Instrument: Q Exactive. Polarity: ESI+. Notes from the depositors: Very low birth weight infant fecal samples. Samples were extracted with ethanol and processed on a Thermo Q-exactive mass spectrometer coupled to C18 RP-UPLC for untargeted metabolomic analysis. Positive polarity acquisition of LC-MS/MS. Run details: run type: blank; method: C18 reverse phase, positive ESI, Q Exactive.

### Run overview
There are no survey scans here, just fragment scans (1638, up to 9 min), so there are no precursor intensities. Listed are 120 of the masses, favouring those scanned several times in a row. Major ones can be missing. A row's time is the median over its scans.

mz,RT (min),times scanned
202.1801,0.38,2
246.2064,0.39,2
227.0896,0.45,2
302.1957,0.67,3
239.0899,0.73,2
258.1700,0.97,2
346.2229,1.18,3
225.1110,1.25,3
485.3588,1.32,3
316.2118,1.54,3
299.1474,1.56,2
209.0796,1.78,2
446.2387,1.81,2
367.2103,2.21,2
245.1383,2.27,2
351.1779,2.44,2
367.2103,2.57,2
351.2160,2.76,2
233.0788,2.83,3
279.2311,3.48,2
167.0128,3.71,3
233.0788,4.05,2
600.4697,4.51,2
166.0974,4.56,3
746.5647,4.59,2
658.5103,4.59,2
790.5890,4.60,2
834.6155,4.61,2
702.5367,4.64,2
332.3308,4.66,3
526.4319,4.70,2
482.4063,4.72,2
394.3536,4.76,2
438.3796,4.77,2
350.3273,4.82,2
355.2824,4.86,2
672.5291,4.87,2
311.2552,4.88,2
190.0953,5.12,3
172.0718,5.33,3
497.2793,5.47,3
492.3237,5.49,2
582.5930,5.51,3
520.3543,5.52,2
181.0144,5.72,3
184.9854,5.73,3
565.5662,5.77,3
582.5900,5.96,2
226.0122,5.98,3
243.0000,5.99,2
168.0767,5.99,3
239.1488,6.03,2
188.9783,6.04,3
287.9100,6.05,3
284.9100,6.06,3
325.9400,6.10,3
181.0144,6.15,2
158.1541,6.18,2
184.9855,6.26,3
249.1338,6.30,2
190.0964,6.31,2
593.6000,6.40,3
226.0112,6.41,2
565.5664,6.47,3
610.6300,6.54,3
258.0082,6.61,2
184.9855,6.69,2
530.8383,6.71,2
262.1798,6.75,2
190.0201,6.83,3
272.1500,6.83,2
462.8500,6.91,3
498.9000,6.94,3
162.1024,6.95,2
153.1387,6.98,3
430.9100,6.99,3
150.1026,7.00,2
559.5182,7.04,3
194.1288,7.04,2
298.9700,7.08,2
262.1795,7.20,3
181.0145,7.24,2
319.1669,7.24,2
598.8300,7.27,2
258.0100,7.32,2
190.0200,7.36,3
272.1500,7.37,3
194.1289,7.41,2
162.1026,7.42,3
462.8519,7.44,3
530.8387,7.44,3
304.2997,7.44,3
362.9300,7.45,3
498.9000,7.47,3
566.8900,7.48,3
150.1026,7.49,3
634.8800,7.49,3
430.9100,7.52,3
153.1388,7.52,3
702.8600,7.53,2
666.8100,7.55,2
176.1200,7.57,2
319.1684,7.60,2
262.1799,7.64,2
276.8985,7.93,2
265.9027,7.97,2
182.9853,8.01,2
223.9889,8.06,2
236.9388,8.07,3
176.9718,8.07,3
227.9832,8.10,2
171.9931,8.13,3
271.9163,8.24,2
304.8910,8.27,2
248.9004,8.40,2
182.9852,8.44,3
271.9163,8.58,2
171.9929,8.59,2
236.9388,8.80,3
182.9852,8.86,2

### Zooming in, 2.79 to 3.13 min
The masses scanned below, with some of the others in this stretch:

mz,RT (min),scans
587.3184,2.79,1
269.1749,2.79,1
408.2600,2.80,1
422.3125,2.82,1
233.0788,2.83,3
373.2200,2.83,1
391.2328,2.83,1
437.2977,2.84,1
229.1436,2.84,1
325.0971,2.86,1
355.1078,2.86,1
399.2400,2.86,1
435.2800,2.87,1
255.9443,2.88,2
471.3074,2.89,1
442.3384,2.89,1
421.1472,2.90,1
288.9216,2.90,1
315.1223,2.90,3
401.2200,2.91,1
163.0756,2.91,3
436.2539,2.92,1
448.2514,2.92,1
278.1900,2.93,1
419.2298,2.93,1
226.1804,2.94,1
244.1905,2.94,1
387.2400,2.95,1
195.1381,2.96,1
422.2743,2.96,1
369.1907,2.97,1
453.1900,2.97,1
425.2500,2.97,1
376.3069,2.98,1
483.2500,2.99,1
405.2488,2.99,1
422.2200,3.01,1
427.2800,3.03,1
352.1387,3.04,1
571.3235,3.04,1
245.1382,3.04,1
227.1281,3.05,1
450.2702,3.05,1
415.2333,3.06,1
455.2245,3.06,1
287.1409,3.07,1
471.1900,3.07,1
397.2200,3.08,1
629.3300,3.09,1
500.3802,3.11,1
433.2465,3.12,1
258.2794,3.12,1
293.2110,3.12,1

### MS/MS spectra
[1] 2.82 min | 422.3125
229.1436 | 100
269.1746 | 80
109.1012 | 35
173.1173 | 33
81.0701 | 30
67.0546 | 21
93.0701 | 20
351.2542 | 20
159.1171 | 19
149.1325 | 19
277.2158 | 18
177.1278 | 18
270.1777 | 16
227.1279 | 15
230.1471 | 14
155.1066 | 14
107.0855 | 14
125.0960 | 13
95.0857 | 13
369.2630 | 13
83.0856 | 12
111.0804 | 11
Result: Fragments: 229.1436 C12H21O4+, 109.1012 C8H13+. Likely the lipid MG 18:1;O3 (C21H40O7, [M+NH4]+). Confidence 0.73.

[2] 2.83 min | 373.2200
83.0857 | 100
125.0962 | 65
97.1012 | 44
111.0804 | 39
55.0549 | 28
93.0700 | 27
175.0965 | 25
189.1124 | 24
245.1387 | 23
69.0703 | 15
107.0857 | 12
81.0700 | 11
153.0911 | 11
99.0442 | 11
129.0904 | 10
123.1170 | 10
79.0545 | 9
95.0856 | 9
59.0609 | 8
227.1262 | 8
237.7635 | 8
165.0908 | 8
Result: Assigned product ions: 125.0962 C8H13O+, 111.0804 C7H11O+, 97.1012 C7H13+, 93.0700 C7H9+, 83.0857 C6H11+, 55.0549 C4H7+. Tentative composition C19H33O7+. Confidence 0.88.

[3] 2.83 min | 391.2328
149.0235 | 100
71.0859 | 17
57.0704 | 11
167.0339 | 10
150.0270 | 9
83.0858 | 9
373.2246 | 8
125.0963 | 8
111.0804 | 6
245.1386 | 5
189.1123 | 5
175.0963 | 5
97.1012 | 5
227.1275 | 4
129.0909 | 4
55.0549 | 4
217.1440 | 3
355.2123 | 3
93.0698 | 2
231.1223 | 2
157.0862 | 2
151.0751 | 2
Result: Tentative composition C19H35O8+.

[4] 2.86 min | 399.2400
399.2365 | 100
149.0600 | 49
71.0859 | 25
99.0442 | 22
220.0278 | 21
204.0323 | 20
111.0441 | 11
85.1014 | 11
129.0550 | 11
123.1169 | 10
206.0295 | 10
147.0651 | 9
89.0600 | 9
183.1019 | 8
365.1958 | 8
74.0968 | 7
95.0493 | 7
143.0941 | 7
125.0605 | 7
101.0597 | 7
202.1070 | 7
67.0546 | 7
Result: Tentative composition C21H35O7+. This scan alone may not settle the call. Confidence 0.66.

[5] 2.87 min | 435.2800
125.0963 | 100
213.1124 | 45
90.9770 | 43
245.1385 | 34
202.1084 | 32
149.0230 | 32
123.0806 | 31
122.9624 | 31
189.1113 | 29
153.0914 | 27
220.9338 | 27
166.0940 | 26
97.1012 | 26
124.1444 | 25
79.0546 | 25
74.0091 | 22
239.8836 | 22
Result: Fragments with one fitting formula: 97.1012 C7H13+, 79.0546 C6H7+.

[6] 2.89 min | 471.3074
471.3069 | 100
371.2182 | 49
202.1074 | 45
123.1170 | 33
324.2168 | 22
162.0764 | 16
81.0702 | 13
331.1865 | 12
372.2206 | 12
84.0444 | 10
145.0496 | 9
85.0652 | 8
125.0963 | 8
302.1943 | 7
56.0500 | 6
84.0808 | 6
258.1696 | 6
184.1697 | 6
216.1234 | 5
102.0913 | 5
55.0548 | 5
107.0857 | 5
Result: Assigned ions: 371.2182 C18H31N2O6+, 202.1074 C9H16NO4+. Tentative composition C24H43N2O7+. Confidence 0.78.

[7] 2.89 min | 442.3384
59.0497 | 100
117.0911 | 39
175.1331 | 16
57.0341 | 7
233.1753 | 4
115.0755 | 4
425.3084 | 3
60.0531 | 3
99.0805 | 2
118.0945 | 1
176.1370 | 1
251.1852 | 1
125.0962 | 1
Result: Fragment formulas: 175.1331 C9H19O3+, 117.0911 C6H13O2+, 59.0497 C3H7O+. Likely PPG (7), CC(O)COC(C)COC(C)COC(C)COC(C)COC(C)COC(C)CO (C21H44O8, [M+NH4]+). Confidence 0.86. Class: Organooxygen compounds.
Candidates for C21H44O8 [M+NH4]+, with the chance of each: PPG (7), CC(O)COC(C)COC(C)COC(C)COC(C)COC(C)COC(C)CO, p=0.86; CC(O)COCC(C)OCC(C)OCC(C)OCC(C)OCC(C)OCC(C)O, p=0.03; not listed, p=0.11

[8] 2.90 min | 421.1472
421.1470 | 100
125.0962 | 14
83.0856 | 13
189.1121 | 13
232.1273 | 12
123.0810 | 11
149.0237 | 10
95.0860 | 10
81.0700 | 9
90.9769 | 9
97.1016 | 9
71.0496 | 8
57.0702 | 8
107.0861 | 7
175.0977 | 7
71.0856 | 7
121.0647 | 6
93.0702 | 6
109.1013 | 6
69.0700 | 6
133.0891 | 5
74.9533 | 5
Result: Likely formula C19H26O9 ([M+Na]+, ion C19H26NaO9+). Confidence 0.84. Class: Benzene and substituted derivatives. This ion alone may not settle the call.

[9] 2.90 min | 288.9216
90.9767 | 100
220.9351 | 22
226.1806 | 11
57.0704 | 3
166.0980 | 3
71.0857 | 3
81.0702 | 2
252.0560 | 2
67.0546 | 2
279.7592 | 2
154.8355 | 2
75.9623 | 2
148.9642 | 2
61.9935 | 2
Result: Likely inorganic or metal-containing ion. This scan alone may not settle the call. Confidence 0.78.

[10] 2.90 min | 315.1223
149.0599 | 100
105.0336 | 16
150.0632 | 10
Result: Assigned product ions: 149.0599 C9H9O2+, 105.0336 C7H5O+. Likely Diethylene glycol dibenzoate, O=C(OCCOCCOC(=O)c1ccccc1)c1ccccc1 (C18H18O5, [M+H]+). Confidence 0.84.
Candidates for C18H18O5 [M+H]+, with the chance of each: Diethylene glycol dibenzoate, O=C(OCCOCCOC(=O)c1ccccc1)c1ccccc1, p=0.84; not listed, p=0.16

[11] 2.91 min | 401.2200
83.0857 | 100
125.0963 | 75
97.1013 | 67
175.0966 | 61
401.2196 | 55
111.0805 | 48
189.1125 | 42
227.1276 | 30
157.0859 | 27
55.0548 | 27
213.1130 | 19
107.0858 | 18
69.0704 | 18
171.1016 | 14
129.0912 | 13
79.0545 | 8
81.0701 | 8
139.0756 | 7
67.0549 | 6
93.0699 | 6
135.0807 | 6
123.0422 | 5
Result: Fragment formulas: 125.0963 C8H13O+, 97.1013 C7H13+, 83.0857 C6H11+. Tentative composition C20H33O8+. Confidence 0.70.

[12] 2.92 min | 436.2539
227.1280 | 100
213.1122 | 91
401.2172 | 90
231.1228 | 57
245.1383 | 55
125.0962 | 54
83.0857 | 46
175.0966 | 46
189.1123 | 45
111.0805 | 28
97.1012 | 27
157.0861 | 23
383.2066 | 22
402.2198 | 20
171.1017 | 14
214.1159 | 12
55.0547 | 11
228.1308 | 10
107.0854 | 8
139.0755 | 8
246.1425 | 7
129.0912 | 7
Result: Neutral losses: H2O + NH3 to 401.2172. Assigned ions: 401.2172 C20H33O8+, 227.1280 C12H19O4+, 213.1122 C11H17O4+. Tentative composition C20H38NO9+.

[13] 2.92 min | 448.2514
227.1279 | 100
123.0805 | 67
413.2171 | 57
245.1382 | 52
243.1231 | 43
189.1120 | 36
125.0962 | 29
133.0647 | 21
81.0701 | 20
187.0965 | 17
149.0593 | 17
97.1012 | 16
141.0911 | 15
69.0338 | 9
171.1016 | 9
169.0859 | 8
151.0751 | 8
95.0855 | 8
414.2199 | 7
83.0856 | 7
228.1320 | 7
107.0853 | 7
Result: Assigned product ions: 413.2171 C21H33O8+, 245.1382 C12H21O5+, 227.1279 C12H19O4+, 123.0805 C8H11O+. Tentative composition C21H38NO9+.

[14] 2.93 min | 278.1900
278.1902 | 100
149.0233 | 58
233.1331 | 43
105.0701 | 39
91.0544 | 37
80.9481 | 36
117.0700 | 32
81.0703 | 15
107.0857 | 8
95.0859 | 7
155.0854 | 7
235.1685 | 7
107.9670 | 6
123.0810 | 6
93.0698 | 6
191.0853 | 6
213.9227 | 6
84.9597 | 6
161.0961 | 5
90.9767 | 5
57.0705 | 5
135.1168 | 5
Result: Neutral losses: C2H7N to 233.1331. Ion formula C20H24N+; adduct and structure open. Confidence 1.00. Class: Dibenzocycloheptenes.

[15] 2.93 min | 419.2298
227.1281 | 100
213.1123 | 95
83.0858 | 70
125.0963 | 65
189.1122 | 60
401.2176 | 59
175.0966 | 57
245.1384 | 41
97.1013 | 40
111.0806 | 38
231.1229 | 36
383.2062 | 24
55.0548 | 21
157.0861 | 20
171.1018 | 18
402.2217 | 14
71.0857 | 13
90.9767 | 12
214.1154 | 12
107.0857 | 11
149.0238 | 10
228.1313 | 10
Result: Neutral losses: H2O to 401.2176. Fragments: 401.2176 C20H33O8+, 227.1281 C12H19O4+, 213.1123 C11H17O4+, 189.1122 C9H17O4+, 125.0963 C8H13O+, 83.0858 C6H11+. Tentative composition C20H35O9+.

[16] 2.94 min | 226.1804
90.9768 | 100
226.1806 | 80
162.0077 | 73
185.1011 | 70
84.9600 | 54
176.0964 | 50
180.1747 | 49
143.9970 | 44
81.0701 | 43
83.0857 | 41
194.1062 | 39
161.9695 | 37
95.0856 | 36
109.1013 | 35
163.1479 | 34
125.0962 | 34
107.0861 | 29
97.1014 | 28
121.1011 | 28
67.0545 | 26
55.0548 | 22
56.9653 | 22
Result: Neutral losses: CH2O2 to 180.1747. Ion formula C13H24NO2+; adduct and structure open. This scan alone may not settle the call.

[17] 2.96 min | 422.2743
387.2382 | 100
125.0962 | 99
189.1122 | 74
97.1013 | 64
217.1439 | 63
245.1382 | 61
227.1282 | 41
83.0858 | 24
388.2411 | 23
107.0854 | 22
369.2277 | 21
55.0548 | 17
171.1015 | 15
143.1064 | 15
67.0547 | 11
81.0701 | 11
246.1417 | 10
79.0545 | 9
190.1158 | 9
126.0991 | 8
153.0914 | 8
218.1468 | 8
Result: Neutral losses: H2O + NH3 to 387.2382. Tentative composition C20H40NO8+.

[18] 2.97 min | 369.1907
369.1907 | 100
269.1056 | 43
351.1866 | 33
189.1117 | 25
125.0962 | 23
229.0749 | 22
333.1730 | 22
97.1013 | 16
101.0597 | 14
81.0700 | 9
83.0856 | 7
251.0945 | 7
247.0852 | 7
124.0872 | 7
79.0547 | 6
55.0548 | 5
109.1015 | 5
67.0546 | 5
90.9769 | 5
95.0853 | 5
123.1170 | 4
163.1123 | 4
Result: Fragments with one fitting formula: 97.1013 C7H13+, 83.0856 C6H11+, 81.0700 C6H9+, 79.0547 C6H7+, 55.0548 C4H7+.

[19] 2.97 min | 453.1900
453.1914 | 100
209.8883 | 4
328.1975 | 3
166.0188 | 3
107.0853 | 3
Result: Ion formula C24H30NaO7+; adduct and structure open. This ion alone may not settle the call.

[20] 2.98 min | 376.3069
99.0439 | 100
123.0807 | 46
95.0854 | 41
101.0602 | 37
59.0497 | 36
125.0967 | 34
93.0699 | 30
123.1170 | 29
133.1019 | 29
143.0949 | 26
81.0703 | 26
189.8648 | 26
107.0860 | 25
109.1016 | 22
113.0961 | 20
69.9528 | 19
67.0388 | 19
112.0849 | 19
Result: Tentative composition C20H42NO5+. This scan alone may not settle the call. Confidence 0.76.

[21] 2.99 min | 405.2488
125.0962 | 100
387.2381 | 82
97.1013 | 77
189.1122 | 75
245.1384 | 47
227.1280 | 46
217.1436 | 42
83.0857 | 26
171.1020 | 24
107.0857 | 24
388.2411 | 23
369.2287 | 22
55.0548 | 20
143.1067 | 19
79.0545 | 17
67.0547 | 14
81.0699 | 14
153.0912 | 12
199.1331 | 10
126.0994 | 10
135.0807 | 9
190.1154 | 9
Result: Neutral losses: H2O to 387.2381, 2 H2O to 369.2287. Fragment formulas: 387.2381 C20H35O7+, 125.0962 C8H13O+. Tentative composition C20H37O8+.

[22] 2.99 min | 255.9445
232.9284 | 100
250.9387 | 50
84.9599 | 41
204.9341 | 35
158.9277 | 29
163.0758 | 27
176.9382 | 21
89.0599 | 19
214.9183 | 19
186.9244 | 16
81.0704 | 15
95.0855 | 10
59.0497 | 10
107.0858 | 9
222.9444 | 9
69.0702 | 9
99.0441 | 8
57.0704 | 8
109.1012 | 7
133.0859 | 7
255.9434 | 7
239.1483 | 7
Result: Likely inorganic or metal-containing ion. Confidence 0.80.

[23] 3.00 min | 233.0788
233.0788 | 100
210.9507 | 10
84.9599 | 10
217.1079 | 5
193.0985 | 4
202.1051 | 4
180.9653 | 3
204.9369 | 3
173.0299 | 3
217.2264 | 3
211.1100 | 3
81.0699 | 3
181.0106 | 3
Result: Ion formula C11H14NaO4+; adduct and structure open. This scan alone may not settle the call.

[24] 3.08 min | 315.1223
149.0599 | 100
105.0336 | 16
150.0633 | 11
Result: Peaks explained: 149.0599 C9H9O2+, 105.0336 C7H5O+. Likely Diethylene glycol dibenzoate, O=C(OCCOCCOC(=O)c1ccccc1)c1ccccc1 (C18H18O5, [M+H]+). Confidence 0.84.
Candidates for C18H18O5 [M+H]+, with the chance of each: Diethylene glycol dibenzoate, O=C(OCCOCCOC(=O)c1ccccc1)c1ccccc1, p=0.84; not listed, p=0.16

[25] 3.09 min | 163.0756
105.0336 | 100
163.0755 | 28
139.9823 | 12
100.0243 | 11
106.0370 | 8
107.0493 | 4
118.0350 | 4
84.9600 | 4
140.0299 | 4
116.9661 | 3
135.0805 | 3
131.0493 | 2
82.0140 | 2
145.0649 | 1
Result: Ion formula C10H11O2+; adduct and structure open. This scan alone may not settle the call. Confidence 0.96.
Candidates for C10H10O2 [M+H]+, with the chance of each: Allyl benzoate, C=CCOC(=O)c1ccccc1, p=0.43; Benzoylacetone, CC(=O)CC(=O)c1ccccc1, p=0.16; not listed, p=0.41

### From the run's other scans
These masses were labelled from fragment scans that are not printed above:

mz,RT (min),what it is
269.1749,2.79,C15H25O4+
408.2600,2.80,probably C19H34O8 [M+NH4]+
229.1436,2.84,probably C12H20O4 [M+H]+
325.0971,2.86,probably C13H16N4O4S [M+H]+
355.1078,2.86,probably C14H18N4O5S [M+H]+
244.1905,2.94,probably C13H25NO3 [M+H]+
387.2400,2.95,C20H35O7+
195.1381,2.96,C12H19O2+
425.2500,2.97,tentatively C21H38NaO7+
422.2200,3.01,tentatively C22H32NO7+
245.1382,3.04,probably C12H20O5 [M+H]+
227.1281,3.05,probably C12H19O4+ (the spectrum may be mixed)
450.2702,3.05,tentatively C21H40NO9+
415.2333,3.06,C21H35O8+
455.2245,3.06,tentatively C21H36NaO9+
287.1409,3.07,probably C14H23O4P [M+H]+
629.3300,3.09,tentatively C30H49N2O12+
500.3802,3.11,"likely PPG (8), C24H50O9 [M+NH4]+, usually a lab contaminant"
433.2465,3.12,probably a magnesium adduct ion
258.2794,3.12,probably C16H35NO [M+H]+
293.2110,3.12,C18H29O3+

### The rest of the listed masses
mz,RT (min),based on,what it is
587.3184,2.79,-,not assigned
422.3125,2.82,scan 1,"likely MG 18:1;O3, C21H40O7 [M+NH4]+"
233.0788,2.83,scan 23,probably C11H14NaO4+
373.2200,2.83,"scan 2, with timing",probably [M+H-H2O]+ of the molecule that gives 408.2600 (C19H34O8)
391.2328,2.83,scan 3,tentatively C19H35O8+
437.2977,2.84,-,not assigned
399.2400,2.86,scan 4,tentatively C21H35O7+
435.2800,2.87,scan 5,not assigned
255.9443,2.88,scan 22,probably an inorganic or metal-containing ion
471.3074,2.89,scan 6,tentatively C24H43N2O7+
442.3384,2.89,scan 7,"likely PPG (7), C21H44O8 [M+NH4]+, usually a lab contaminant"
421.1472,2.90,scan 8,probably C19H26O9 [M+Na]+
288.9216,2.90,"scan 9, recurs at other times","probably an inorganic or metal-containing ion (perhaps background, or a peak's tail)"
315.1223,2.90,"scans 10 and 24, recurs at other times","likely Diethylene glycol dibenzoate, C18H18O5 [M+H]+, usually a lab contaminant (perhaps background, or a peak's tail)"
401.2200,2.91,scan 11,tentatively C20H33O8+
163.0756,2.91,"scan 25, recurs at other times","probably C10H11O2+ (perhaps background, or a peak's tail)"
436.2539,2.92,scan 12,tentatively C20H38NO9+
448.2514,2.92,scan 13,tentatively C21H38NO9+
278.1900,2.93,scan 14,C20H24N+
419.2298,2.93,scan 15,tentatively C20H35O9+
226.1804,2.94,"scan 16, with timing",probably [M+H-H2O]+ of the molecule that gives 244.1905 (C13H25NO3)
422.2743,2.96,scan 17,tentatively C20H40NO8+
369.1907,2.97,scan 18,not assigned
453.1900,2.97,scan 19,probably C24H30NaO7+
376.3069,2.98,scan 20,tentatively C20H42NO5+
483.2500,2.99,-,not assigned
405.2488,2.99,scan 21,tentatively C20H37O8+
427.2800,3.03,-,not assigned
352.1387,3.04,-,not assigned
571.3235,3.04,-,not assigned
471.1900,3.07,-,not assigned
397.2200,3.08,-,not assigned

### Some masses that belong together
- At 2.80 min, 2 masses probably come from one molecule, C19H34O8: 408.2600 [M+NH4]+ and 373.2200 [M+H-H2O]+.
- At 2.94 min, 2 masses probably come from one molecule, C13H25NO3: 244.1905 [M+H]+ and 226.1804 [M+H-H2O]+.